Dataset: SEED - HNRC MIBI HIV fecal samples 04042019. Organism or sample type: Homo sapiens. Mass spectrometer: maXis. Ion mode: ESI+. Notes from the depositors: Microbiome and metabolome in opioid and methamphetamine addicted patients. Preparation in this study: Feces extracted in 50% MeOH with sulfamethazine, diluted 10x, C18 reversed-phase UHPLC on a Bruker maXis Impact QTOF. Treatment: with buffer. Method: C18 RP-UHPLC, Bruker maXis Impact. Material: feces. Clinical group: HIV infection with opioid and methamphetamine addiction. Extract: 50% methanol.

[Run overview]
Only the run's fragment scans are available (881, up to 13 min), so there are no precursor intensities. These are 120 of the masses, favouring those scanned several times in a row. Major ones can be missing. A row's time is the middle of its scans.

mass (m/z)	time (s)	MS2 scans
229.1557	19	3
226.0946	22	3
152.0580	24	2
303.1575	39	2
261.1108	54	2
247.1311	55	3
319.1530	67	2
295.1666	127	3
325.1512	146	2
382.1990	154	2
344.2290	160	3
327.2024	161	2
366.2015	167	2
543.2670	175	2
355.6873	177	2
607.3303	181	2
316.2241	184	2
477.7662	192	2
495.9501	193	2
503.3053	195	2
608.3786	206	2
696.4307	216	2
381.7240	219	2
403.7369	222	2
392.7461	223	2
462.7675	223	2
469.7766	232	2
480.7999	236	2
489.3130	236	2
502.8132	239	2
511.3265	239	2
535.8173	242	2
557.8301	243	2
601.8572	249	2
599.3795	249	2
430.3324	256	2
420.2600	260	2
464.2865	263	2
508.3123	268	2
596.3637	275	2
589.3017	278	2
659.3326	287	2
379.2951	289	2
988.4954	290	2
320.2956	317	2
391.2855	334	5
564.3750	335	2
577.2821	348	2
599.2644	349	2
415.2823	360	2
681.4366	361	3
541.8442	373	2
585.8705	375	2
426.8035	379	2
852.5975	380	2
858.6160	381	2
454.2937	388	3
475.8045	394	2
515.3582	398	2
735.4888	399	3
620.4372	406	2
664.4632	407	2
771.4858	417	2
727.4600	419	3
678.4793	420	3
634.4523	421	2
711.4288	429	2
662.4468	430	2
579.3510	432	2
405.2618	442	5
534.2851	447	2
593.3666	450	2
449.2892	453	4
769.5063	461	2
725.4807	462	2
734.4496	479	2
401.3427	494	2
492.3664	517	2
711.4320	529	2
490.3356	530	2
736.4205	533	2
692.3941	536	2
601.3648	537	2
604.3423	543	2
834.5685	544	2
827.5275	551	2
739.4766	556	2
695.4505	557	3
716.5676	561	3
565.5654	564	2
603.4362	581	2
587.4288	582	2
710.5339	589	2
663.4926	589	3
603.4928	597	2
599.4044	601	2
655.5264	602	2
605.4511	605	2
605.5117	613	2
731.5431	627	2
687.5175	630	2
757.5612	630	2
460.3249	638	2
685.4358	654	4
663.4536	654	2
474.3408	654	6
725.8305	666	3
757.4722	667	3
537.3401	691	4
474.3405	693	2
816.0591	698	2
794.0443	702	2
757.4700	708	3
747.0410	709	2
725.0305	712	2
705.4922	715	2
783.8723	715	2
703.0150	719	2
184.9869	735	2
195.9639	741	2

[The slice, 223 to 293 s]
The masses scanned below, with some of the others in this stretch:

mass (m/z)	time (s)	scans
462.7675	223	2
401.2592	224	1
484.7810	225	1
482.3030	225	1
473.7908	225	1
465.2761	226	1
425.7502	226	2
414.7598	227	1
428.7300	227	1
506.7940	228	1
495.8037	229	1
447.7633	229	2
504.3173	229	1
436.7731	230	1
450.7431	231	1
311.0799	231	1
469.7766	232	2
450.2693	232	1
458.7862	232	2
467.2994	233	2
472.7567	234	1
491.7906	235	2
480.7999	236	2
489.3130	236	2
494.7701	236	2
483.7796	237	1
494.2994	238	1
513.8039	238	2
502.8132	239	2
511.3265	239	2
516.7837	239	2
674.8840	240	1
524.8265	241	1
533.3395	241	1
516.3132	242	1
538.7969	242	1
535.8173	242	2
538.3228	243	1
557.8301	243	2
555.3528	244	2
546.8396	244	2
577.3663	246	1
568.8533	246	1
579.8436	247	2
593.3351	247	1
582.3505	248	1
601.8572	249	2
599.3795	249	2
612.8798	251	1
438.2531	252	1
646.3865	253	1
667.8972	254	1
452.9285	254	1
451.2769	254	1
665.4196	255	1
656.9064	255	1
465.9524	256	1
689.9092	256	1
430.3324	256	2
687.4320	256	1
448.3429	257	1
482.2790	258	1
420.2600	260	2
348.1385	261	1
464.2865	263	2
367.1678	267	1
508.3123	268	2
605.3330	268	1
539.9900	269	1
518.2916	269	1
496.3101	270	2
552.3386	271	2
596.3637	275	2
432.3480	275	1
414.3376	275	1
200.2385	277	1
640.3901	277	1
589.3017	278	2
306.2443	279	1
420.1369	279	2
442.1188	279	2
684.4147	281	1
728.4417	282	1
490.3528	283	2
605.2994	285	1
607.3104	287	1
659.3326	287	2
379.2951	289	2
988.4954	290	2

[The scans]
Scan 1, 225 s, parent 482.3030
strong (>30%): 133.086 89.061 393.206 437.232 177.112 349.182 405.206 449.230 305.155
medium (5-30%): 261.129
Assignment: By mass alone: 89.061 C4H9O2+.

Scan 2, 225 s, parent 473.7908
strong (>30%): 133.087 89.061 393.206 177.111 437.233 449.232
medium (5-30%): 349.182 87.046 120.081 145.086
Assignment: By mass alone: 89.061 C4H9O2+, 87.046 C4H7O2+.

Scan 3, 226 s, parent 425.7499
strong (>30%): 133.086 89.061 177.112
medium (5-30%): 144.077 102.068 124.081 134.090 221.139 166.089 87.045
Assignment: By mass alone: 144.077 C5H10N3O2+, 89.061 C4H9O2+, 87.045 C4H7O2+.

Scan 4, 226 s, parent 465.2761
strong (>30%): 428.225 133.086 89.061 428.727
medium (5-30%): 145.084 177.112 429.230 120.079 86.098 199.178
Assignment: By mass alone: 89.061 C4H9O2+, 86.098 C5H12N+.

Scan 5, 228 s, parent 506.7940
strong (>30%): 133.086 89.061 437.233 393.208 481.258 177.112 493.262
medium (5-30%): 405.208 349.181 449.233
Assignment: By mass alone: 89.061 C4H9O2+.

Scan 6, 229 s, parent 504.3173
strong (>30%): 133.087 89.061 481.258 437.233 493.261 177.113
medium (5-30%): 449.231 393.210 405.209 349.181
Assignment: By mass alone: 89.061 C4H9O2+.

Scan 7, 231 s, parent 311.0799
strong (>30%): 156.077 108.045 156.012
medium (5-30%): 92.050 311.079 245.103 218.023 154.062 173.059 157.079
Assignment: Likely Sulfadimethoxine, COc1cc(NS(=O)(=O)c2ccc(N)cc2)nc(OC)n1 (C12H14N4O4S, [M+H]+). Likely class: Benzene and substituted derivatives.
Peaks: 156.077 = C6H10N3O2+ (*Nc1cc(OC)nc(OC)n1) | 156.012 = C6H6NO2S+ (*S(=O)(=O)c1ccc(N)cc1) | 154.062 = C6H8N3O2+ (*Nc1cc(OC)nc(OC)n1) | 108.045 = C6H6NO+ | 92.050 = C6H6N+ (*c1ccc(N)cc1)
Structure candidates for C12H14N4O4S [M+H]+, most likely first: Sulfadimethoxine, COc1cc(NS(=O)(=O)c2ccc(N)cc2)nc(OC)n1 (0.79) | sulphamoprine, COc1cc(OC)nc(NS(=O)(=O)c2ccc(N)cc2)n1 (0.09) | Sulfadoxine, COc1ncnc(NS(=O)(=O)c2ccc(N)cc2)c1OC (0.05) | none of these (0.07)

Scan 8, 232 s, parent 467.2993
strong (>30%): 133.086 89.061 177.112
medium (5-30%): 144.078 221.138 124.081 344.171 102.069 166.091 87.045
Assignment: By mass alone: 89.061 C4H9O2+, 87.045 C4H7O2+.

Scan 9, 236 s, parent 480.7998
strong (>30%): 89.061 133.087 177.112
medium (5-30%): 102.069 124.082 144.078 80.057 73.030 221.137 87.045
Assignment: By mass alone: 89.061 C4H9O2+, 87.045 C4H7O2+, 73.030 C3H5O2+.

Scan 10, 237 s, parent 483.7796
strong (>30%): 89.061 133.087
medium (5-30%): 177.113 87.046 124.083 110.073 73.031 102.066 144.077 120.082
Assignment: By mass alone: 144.077 C5H10N3O2+, 120.082 C8H10N+, 89.061 C4H9O2+, 87.046 C4H7O2+.

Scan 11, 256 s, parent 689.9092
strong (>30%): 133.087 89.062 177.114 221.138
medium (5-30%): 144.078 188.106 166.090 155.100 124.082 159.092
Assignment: By mass alone: 89.062 C4H9O2+.

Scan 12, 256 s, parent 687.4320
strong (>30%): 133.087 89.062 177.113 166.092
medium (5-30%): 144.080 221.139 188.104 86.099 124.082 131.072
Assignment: By mass alone: 89.062 C4H9O2+, 86.099 C5H12N+.

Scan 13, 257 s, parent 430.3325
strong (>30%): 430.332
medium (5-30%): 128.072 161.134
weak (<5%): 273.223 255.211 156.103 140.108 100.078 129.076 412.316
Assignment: Ion C27H44NO3+, likely [M+H]+ of C27H43NO3; structure open. Likely class: Steroids and steroid derivatives.
Peaks: 430.332 = C27H44NO3+ (precursor) | 273.223 = C19H29O+ | 255.211 = C19H27+ | 161.134 = C12H17+ | 156.103 = C8H14NO2+ | 140.108 = C8H14NO+ | 128.072 = C6H10NO2+ | 100.078 = C5H10NO+

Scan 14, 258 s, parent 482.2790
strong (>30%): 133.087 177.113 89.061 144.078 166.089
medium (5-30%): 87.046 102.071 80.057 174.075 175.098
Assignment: By mass alone: 89.061 C4H9O2+, 87.046 C4H7O2+.

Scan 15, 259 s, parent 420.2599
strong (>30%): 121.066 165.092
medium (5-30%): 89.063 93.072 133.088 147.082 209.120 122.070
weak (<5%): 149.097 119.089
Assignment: Likely OCCOCCOCCOCCOCCOCCOCCOc1ccccc1 (C20H34O8, [M+NH4]+). Likely class: Phenol ethers.
Peaks: 209.120 = C12H17O3+ (*CCOCCOCCOc1ccccc1) | 165.092 = C10H13O2+ (*CCOCCOc1ccccc1) | 147.082 = C10H11O+ | 121.066 = C8H9O+ (*CCOc1ccccc1) | 93.072 = C7H9+
Structure candidates for C20H34O8 [M+NH4]+, most likely first: OCCOCCOCCOCCOCCOCCOCCOc1ccccc1 (0.77) | none of these (0.23)

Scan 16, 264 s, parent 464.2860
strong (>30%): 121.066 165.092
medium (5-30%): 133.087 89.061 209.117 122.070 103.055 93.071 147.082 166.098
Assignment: [M+NH4]+ of C22H38O9; best candidate, uncertain: OCCOCCOCCOCCOCCOCCOCCOCCOc1ccccc1. Likely class: Phenol ethers.
Peaks: 209.117 = C12H17O3+ | 165.092 = C10H13O2+ | 147.082 = C10H11O+ | 133.087 = C6H13O3+ | 121.066 = C8H9O+ | 103.055 = C8H7+ | 93.071 = C7H9+ | 89.061 = C4H9O2+
Structure candidates for C22H38O9 [M+NH4]+, most likely first: OCCOCCOCCOCCOCCOCCOCCOCCOc1ccccc1 (0.66) | none of these (0.34)

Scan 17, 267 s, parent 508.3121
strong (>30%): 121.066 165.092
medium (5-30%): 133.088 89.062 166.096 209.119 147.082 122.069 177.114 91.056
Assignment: Likely OCCOCCOCCOCCOCCOCCOCCOCCOCCOc1ccccc1 (C24H42O10, [M+NH4]+). Likely class: Phenol ethers.
Peaks: 209.119 = C12H17O3+ (*CCOCCOCCOc1ccccc1) | 177.114 = C8H17O4+ (*CCOCCOCCOCCO) | 165.092 = C10H13O2+ (*CCOCCOc1ccccc1) | 147.082 = C10H11O+ | 133.088 = C6H13O3+ (*CCOCCOCCO) | 121.066 = C8H9O+ (*CCOc1ccccc1) | 91.056 = C7H7+ | 89.062 = C4H9O2+ (*CCOCCO)
Structure candidates for C24H42O10 [M+NH4]+, most likely first: OCCOCCOCCOCCOCCOCCOCCOCCOCCOc1ccccc1 (0.75) | none of these (0.25)

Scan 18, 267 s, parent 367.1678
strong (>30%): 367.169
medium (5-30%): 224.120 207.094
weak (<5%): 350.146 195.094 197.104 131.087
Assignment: Likely Rilpivirine, Cc1cc(C=CC#N)cc(C)c1Nc1ccnc(Nc2ccc(C#N)cc2)n1 (C22H18N6, [M+H]+).
Peaks: 367.169 = C22H19N6+ (precursor) | 224.120 = C14H14N3+ | 207.094 = C14H11N2+ | 195.094 = C13H11N2+ | 131.087 = C10H11+
Structure candidates for C22H18N6 [M+H]+, most likely first: Rilpivirine, Cc1cc(C=CC#N)cc(C)c1Nc1ccnc(Nc2ccc(C#N)cc2)n1 (0.71) | none of these (0.29)

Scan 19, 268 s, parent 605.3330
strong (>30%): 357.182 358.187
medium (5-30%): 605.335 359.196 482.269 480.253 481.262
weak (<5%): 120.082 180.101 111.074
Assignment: Ion C34H45N4O6+, likely [M+H]+ of C34H44N4O6; structure open. Likely class: Tetrapyrroles and derivatives.
Peaks: 605.335 = C34H45N4O6+ (precursor) | 481.262 = C29H37O6+
Structure candidates for C34H44N4O6 [M+H]+, most likely first: C=CC1=C(C)C(Cc2[nH]c(CC3N=C(CC4NC(=O)C(C)C4=CC)C(C)=C3CCC(=O)O)c(CCC(=O)OC)c2C)NC1=O (0.14) | none of these (0.86)

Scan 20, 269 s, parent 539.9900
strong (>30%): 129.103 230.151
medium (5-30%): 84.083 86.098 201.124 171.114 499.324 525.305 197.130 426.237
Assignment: By mass alone: 86.098 C5H12N+, 84.083 C5H10N+.

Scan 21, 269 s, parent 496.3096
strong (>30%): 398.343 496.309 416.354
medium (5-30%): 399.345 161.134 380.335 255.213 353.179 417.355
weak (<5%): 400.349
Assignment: Ion C27H46NO5S+, likely [M+H]+ of C27H45NO5S; structure open. Likely class: Steroids and steroid derivatives.
Peaks: 496.309 = C27H46NO5S+ (precursor) | 416.354 = C27H46NO2+ loss of SO3 | 398.343 = C27H44NO+ loss of H2O4S | 380.335 = C24H46NS+ | 353.179 = C19H29O4S+ | 255.213 = C19H27+ | 161.134 = C12H17+
Structure candidates for C27H45NO5S [M+H]+, most likely first: CC1CCC2(NC1)OC1CC3C4CCC5CC(OS(=O)(=O)O)CCC5(C)C4CCC3(C)C1C2C (in silico) (0.19) | none of these (0.81)

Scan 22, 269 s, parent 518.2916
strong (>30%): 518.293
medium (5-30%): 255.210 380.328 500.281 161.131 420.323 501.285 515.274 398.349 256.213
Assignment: Comes out with scan 21, and the two masses fit one molecule, C27H45NO5S, as [M+H]+ there and [M+Na]+ here. That would make the ion C27H45NNaO5S+.
Peaks: 518.293 = C27H45NNaO5S+ (precursor) | 500.281 = C27H43NNaO4S+ loss of H2O

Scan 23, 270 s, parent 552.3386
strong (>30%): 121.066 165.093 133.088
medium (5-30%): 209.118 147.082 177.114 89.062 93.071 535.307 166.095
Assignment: Likely OCCOCCOCCOCCOCCOCCOCCOCCOCCOCCOc1ccccc1 (C26H46O11, [M+NH4]+). Likely class: Phenol ethers.
Peaks: 209.118 = C12H17O3+ (*CCOCCOCCOc1ccccc1) | 177.114 = C8H17O4+ (*CCOCCOCCOCCO) | 165.093 = C10H13O2+ (*CCOCCOc1ccccc1) | 147.082 = C10H11O+ | 133.088 = C6H13O3+ (*CCOCCOCCO) | 121.066 = C8H9O+ (*CCOc1ccccc1) | 93.071 = C7H9+
Structure candidates for C26H46O11 [M+NH4]+, most likely first: OCCOCCOCCOCCOCCOCCOCCOCCOCCOCCOc1ccccc1 (0.73) | none of these (0.27)

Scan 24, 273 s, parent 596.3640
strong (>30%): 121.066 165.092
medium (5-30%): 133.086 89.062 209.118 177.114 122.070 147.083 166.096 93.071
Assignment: Likely OCCOCCOCCOCCOCCOCCOCCOCCOCCOCCOCCOc1ccccc1 (C28H50O12, [M+NH4]+). Likely class: Phenol ethers.
Peaks: 209.118 = C12H17O3+ (*CCOCCOCCOc1ccccc1) | 177.114 = C8H17O4+ (*CCOCCOCCOCCO) | 165.092 = C10H13O2+ (*CCOCCOc1ccccc1) | 147.083 = C10H11O+ | 133.086 = C6H13O3+ (*CCOCCOCCO) | 121.066 = C8H9O+ (*CCOc1ccccc1) | 93.071 = C7H9+
Structure candidates for C28H50O12 [M+NH4]+, most likely first: OCCOCCOCCOCCOCCOCCOCCOCCOCCOCCOCCOc1ccccc1 (0.74) | none of these (0.26)

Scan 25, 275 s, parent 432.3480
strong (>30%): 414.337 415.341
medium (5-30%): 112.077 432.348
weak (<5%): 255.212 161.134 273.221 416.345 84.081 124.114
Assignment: Tentatively CC1CNC2C(C)C3C(CC4C5CCC6CC(O)CCC6(C)C5CCC43C)OC2(O)C1 or a related isomer (C27H45NO3, [M+H]+). Likely class: Steroids and steroid derivatives.
Peaks: 432.348 = C27H46NO3+ (precursor) | 414.337 = C27H44NO2+ loss of H2O | 255.212 = C19H27+ | 112.077 = C6H10NO+
Structure candidates for C27H45NO3 [M+H]+, most likely first: CC1CNC2C(C)C3C(CC4C5CCC6CC(O)CCC6(C)C5CCC43C)OC2(O)C1 (0.35) | CC1CNC2(CC1O)OC1CC3C4CCC5CC(O)CCC5(C)C4CCC3(C)C1C2C (0.06) | Peimine, CC1CCC2N(C1)CC1C3CC4C(CC(O)C5CC(O)CCC54C)C3CCC1C2(C)O (0.03) | none of these (0.56)

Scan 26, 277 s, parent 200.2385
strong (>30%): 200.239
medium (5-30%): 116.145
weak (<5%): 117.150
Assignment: Ion formula C13H30N+; adduct and structure open. Likely class: Organonitrogen compounds.
Peaks: 200.239 = C13H30N+ (precursor) | 116.145 = C7H18N+ loss of C6H12

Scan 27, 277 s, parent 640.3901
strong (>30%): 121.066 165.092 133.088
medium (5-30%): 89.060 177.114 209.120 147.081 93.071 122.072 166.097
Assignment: Likely OCCOCCOCCOCCOCCOCCOCCOCCOCCOCCOCCOCCOc1ccccc1 (C30H54O13, [M+NH4]+). Likely class: Phenol ethers.
Peaks: 209.120 = C12H17O3+ (*CCOCCOCCOc1ccccc1) | 177.114 = C8H17O4+ (*CCOCCOCCOCCO) | 165.092 = C10H13O2+ (*CCOCCOc1ccccc1) | 147.081 = C10H11O+ | 133.088 = C6H13O3+ (*CCOCCOCCO) | 121.066 = C8H9O+ (*CCOc1ccccc1) | 93.071 = C7H9+ | 89.060 = C4H9O2+ (*CCOCCO)
Structure candidates for C30H54O13 [M+NH4]+, most likely first: OCCOCCOCCOCCOCCOCCOCCOCCOCCOCCOCCOCCOc1ccccc1 (0.73) | none of these (0.27)

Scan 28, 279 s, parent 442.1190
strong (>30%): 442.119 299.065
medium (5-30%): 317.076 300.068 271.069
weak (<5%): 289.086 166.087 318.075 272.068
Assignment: Likely Dolutegravir, CC1CCOC2Cn3cc(C(=O)NCc4ccc(F)cc4F)c(=O)c(O)c3C(=O)N12 (C20H19F2N3O5, [M+Na]+). Likely class: Pyridines and derivatives.
Structure candidates for C20H19F2N3O5 [M+Na]+, most likely first: Dolutegravir, CC1CCOC2Cn3cc(C(=O)NCc4ccc(F)cc4F)c(=O)c(O)c3C(=O)N12 (0.87) | none of these (0.13)

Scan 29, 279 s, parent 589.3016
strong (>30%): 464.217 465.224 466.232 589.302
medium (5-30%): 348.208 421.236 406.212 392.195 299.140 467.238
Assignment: Ion C33H41N4O6+, likely [M+H]+ of C33H40N4O6; structure open. Likely class: Tetrapyrroles and derivatives.
Peaks: 589.302 = C33H41N4O6+ (precursor) | 465.224 = C30H29N2O3+ | 464.217 = C26H30N3O5+ | 421.236 = C22H33N2O6+ | 348.208 = C22H26N3O+ | 299.140 = C17H19N2O3+
Structure candidates for C33H40N4O6 [M+H]+, most likely first: CC=C1C(=CC2=NC(=Cc3[nH]c(CC4NC(=O)C(CC)=C4C)c(C)c3CCC(=O)O)C(CCC(=O)O)=C2C)NC(=O)C1C (in silico) (0.13) | none of these (0.87)

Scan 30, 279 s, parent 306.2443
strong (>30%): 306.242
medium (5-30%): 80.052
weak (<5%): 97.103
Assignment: Ion formula C19H32NO2+; adduct and structure open.
Peaks: 306.242 = C19H32NO2+ (precursor) | 97.103 = C7H13+ | 80.052 = C5H6N+

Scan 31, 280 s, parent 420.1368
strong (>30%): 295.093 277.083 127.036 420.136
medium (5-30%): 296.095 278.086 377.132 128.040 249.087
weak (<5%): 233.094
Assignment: Elutes with scan 28, and together they fit one molecule, C20H19F2N3O5, as [M+Na]+ there and [M+H]+ here. [M+H]+ of C20H19F2N3O5: Dolutegravir, CC1CCOC2Cn3cc(C(=O)NCc4ccc(F)cc4F)c(=O)c(O)c3C(=O)N12. Likely class: Pyridines and derivatives.
Peaks: 420.136 = C20H20F2N3O5+ (precursor) | 377.132 = C19H19F2N2O4+ loss of HNCO
Structure candidates for C20H19F2N3O5 [M+H]+, most likely first: Dolutegravir, CC1CCOC2Cn3cc(C(=O)NCc4ccc(F)cc4F)c(=O)c(O)c3C(=O)N12 (0.97) | none of these (0.03)

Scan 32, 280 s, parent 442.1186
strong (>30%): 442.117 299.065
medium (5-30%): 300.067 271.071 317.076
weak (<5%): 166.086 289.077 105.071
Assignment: Likely Dolutegravir, CC1CCOC2Cn3cc(C(=O)NCc4ccc(F)cc4F)c(=O)c(O)c3C(=O)N12 (C20H19F2N3O5, [M+Na]+). Likely class: Pyridines and derivatives.
Structure candidates for C20H19F2N3O5 [M+Na]+, most likely first: Dolutegravir, CC1CCOC2Cn3cc(C(=O)NCc4ccc(F)cc4F)c(=O)c(O)c3C(=O)N12 (0.87) | none of these (0.13)

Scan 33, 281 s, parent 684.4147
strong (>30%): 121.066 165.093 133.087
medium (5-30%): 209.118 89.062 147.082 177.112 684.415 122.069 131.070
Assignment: [M+NH4]+ of C32H58O14; best candidate, uncertain: OCCOCCOCCOCCOCCOCCOCCOCCOCCOCCOCCOCCOCCOc1ccccc1. Likely class: Phenol ethers.
Peaks: 684.415 = C32H62NO14+ (precursor) | 209.118 = C12H17O3+ | 177.112 = C8H17O4+ | 165.093 = C10H13O2+ | 147.082 = C10H11O+ | 133.087 = C6H13O3+ | 131.070 = C6H11O3+ | 121.066 = C8H9O+
Structure candidates for C32H58O14 [M+NH4]+, most likely first: OCCOCCOCCOCCOCCOCCOCCOCCOCCOCCOCCOCCOCCOc1ccccc1 (0.58) | none of these (0.42)

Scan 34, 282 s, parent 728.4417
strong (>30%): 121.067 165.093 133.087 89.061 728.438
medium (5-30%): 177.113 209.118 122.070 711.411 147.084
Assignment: [M+NH4]+ of C34H62O15; best candidate, uncertain: OCCOCCOCCOCCOCCOCCOCCOCCOCCOCCOCCOCCOCCOCCOc1ccccc1. Likely class: Phenol ethers.
Peaks: 209.118 = C12H17O3+ | 177.113 = C8H17O4+ | 165.093 = C10H13O2+ | 133.087 = C6H13O3+ | 121.067 = C8H9O+ | 89.061 = C4H9O2+
Structure candidates for C34H62O15 [M+NH4]+, most likely first: OCCOCCOCCOCCOCCOCCOCCOCCOCCOCCOCCOCCOCCOCCOc1ccccc1 (0.61) | none of these (0.39)

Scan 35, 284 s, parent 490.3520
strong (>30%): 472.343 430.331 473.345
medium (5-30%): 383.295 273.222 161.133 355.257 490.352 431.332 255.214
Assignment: Ion C29H48NO5+, likely [M+H]+ of C29H47NO5; structure open. Likely class: Steroids and steroid derivatives. This scan alone may not settle the call.
Peaks: 490.352 = C29H48NO5+ (precursor) | 472.343 = C29H46NO4+ loss of H2O | 430.331 = C27H44NO3+ loss of C2H4O2 | 383.295 = C26H39O2+ | 273.222 = C19H29O+ | 255.214 = C19H27+ | 161.133 = C12H17+
Structure candidates for C29H47NO5 [M+H]+, most likely first: CC(=O)OC1CC(CO)CNC12OC1CC3C4CCC5CC(O)CCC5(C)C4CCC3(C)C1C2C (in silico) (0.14) | none of these (0.86)

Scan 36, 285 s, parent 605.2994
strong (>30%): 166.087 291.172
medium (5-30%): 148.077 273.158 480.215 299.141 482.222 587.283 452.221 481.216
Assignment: Ion C33H41N4O7+, likely [M+H]+ of C33H40N4O7; structure open.
Peaks: 482.222 = C27H32NO7+ | 480.215 = C26H30N3O6+ | 299.141 = C17H19N2O3+ | 291.172 = C16H23N2O3+ | 273.158 = C11H21N4O4+ | 166.087 = C9H12NO2+ | 148.077 = C9H10NO+

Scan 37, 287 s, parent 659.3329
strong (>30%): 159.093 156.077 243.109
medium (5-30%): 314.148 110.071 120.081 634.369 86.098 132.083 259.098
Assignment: By mass alone: 132.083 C9H10N+, 86.098 C5H12N+.

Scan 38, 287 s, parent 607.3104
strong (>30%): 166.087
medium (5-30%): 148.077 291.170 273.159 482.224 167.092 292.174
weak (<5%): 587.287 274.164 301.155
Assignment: Ion C33H43N4O7+, likely [M+H]+ of C33H42N4O7; structure open. This scan alone may not settle the call.
Peaks: 166.087 = C9H12NO2+ | 148.077 = C9H10NO+

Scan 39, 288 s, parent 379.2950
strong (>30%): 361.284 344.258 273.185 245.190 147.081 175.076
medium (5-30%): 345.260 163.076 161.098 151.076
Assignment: Ion C22H39N2O3+, likely [M+H]+ of C22H38N2O3; structure open.
Peaks: 344.258 = C22H34NO2+ loss of H2O + NH3 | 245.190 = C17H25O+ | 175.076 = C11H11O2+ | 163.076 = C10H11O2+ | 161.098 = C11H13O+ | 151.076 = C9H11O2+ | 147.081 = C10H11O+

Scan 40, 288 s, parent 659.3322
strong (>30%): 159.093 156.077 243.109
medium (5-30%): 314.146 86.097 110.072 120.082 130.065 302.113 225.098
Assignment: By mass alone: 120.082 C8H10N+, 86.097 C5H12N+.

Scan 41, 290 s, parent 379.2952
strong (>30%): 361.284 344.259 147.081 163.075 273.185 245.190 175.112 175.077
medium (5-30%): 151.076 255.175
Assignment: Ion C22H39N2O3+, likely [M+H]+ of C22H38N2O3; structure open.
Peaks: 344.259 = C22H34NO2+ loss of H2O + NH3 | 245.190 = C17H25O+ | 175.112 = C12H15O+ | 175.077 = C11H11O2+ | 163.075 = C10H11O2+ | 151.076 = C9H11O2+ | 147.081 = C10H11O+

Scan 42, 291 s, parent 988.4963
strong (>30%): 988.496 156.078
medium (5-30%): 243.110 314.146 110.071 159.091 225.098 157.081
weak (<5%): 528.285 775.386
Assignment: Unassigned.

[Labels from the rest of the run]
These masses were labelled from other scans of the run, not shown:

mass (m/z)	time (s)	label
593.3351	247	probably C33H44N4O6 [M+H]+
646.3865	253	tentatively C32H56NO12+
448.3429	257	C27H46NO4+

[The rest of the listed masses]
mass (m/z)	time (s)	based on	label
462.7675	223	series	likely an ethoxylated polymer, in a series 44.026 Da apart in neutral mass
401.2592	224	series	likely an ethoxylated polymer, in a series 44.026 Da apart in neutral mass
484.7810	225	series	likely an ethoxylated polymer, in a series 44.026 Da apart in neutral mass
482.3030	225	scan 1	unknown
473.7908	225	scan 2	unknown
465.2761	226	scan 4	unknown
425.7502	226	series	likely an ethoxylated polymer, in a series 44.026 Da apart in neutral mass
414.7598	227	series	likely an ethoxylated polymer, in a series 44.026 Da apart in neutral mass
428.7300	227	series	likely an ethoxylated polymer, in a series 44.026 Da apart in neutral mass
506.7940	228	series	likely an ethoxylated polymer, in a series 44.026 Da apart in neutral mass
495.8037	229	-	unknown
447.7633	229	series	likely an ethoxylated polymer, in a series 44.026 Da apart in neutral mass
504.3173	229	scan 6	unknown
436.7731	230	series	likely an ethoxylated polymer, in a series 44.026 Da apart in neutral mass
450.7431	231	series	likely an ethoxylated polymer, in a series 44.026 Da apart in neutral mass
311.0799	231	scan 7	likely Sulfadimethoxine, C12H14N4O4S [M+H]+, often an added standard
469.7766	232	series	likely an ethoxylated polymer, in a series 44.026 Da apart in neutral mass
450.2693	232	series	likely an ethoxylated polymer, in a series 44.026 Da apart in neutral mass
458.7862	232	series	likely an ethoxylated polymer, in a series 44.026 Da apart in neutral mass
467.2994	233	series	likely an ethoxylated polymer, in a series 44.026 Da apart in neutral mass
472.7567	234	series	likely an ethoxylated polymer, in a series 44.026 Da apart in neutral mass
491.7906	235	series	likely an ethoxylated polymer, in a series 44.026 Da apart in neutral mass
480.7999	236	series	likely an ethoxylated polymer, in a series 44.026 Da apart in neutral mass
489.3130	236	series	likely an ethoxylated polymer, in a series 44.026 Da apart in neutral mass
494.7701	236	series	likely an ethoxylated polymer, in a series 44.026 Da apart in neutral mass
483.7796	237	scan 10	unknown
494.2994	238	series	likely an ethoxylated polymer, in a series 44.026 Da apart in neutral mass
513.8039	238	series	likely an ethoxylated polymer, in a series 44.026 Da apart in neutral mass
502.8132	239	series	likely an ethoxylated polymer, in a series 44.026 Da apart in neutral mass
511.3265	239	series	likely an ethoxylated polymer, in a series 44.026 Da apart in neutral mass
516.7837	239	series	likely an ethoxylated polymer, in a series 44.026 Da apart in neutral mass
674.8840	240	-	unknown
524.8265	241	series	likely an ethoxylated polymer, in a series 44.026 Da apart in neutral mass
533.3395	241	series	likely an ethoxylated polymer, in a series 44.026 Da apart in neutral mass
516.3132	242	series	likely an ethoxylated polymer, in a series 44.026 Da apart in neutral mass
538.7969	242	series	likely an ethoxylated polymer, in a series 44.026 Da apart in neutral mass
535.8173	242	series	likely an ethoxylated polymer, in a series 44.026 Da apart in neutral mass
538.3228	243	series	likely an ethoxylated polymer, in a series 44.026 Da apart in neutral mass
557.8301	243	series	likely an ethoxylated polymer, in a series 44.026 Da apart in neutral mass
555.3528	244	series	likely an ethoxylated polymer, in a series 44.026 Da apart in neutral mass
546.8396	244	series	likely an ethoxylated polymer, in a series 44.026 Da apart in neutral mass
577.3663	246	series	likely an ethoxylated polymer, in a series 44.026 Da apart in neutral mass
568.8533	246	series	likely an ethoxylated polymer, in a series 44.026 Da apart in neutral mass
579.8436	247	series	likely an ethoxylated polymer, in a series 44.026 Da apart in neutral mass
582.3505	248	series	likely an ethoxylated polymer, in a series 44.026 Da apart in neutral mass
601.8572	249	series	likely an ethoxylated polymer, in a series 44.026 Da apart in neutral mass
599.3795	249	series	likely an ethoxylated polymer, in a series 44.026 Da apart in neutral mass
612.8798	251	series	likely an ethoxylated polymer, in a series 44.026 Da apart in neutral mass
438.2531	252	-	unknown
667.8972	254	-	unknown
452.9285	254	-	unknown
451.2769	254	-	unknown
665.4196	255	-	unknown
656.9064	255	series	likely an ethoxylated polymer, in a series 44.026 Da apart in neutral mass
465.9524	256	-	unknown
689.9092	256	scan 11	unknown
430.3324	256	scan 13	probably C27H43NO3 [M+H]+
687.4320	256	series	likely an ethoxylated polymer, in a series 44.026 Da apart in neutral mass
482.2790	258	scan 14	unknown
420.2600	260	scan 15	likely OCCOCCOCCOCCOCCOCCOCCOc1ccccc1, C20H34O8 [M+NH4]+, usually a lab contaminant
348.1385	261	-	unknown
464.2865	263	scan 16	tentatively OCCOCCOCCOCCOCCOCCOCCOCCOc1ccccc1, C22H38O9 [M+NH4]+, usually a lab contaminant
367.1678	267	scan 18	likely Rilpivirine, C22H18N6 [M+H]+
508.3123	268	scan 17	likely OCCOCCOCCOCCOCCOCCOCCOCCOCCOc1ccccc1, C24H42O10 [M+NH4]+, usually a lab contaminant
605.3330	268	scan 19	probably C34H44N4O6 [M+H]+
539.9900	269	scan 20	unknown
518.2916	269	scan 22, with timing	probably [M+Na]+ of the molecule that gives 496.3101 (C27H45NO5S)
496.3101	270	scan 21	probably C27H45NO5S [M+H]+
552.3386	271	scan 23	likely OCCOCCOCCOCCOCCOCCOCCOCCOCCOCCOc1ccccc1, C26H46O11 [M+NH4]+, usually a lab contaminant
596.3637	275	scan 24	likely OCCOCCOCCOCCOCCOCCOCCOCCOCCOCCOCCOc1ccccc1, C28H50O12 [M+NH4]+, usually a lab contaminant
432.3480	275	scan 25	tentatively CC1CNC2C(C)C3C(CC4C5CCC6CC(O)CCC6(C)C5CCC43C)OC2(O)C1 or an isomer, C27H45NO3 [M+H]+
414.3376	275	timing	probably [M+H-H2O]+ of the molecule that gives 432.3480 (C27H45NO3)
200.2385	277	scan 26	C13H30N+
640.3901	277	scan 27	likely OCCOCCOCCOCCOCCOCCOCCOCCOCCOCCOCCOCCOc1ccccc1, C30H54O13 [M+NH4]+, usually a lab contaminant
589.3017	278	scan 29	probably C33H40N4O6 [M+H]+
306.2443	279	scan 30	C19H32NO2+
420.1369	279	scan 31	Dolutegravir, C20H19F2N3O5 [M+H]+
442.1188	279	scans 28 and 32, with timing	probably [M+Na]+ of the molecule that gives 420.1369 (Dolutegravir)
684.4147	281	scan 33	tentatively OCCOCCOCCOCCOCCOCCOCCOCCOCCOCCOCCOCCOCCOc1ccccc1, C32H58O14 [M+NH4]+, usually a lab contaminant
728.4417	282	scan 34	tentatively OCCOCCOCCOCCOCCOCCOCCOCCOCCOCCOCCOCCOCCOCCOc1ccccc1, C34H62O15 [M+NH4]+, usually a lab contaminant
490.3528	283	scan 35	probably C29H47NO5 [M+H]+
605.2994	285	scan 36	probably C33H40N4O7 [M+H]+
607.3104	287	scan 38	probably C33H42N4O7 [M+H]+
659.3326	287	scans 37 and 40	unknown
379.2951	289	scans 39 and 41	probably C22H38N2O3 [M+H]+
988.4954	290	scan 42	unknown

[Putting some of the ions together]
- At 270 s, 2 masses probably come from one molecule, C27H45NO5S: 496.3101 [M+H]+ and 518.2916 [M+Na]+.
- At 275 s, 2 masses probably come from one molecule, tentatively CC1CNC2C(C)C3C(CC4C5CCC6CC(O)CCC6(C)C5CCC43C)OC2(O)C1 or an isomer (C27H45NO3): 432.3480 [M+H]+ and 414.3376 [M+H-H2O]+.
- At 279 s, 2 masses probably come from one molecule, Dolutegravir (C20H19F2N3O5): 420.1369 [M+H]+ and 442.1188 [M+Na]+.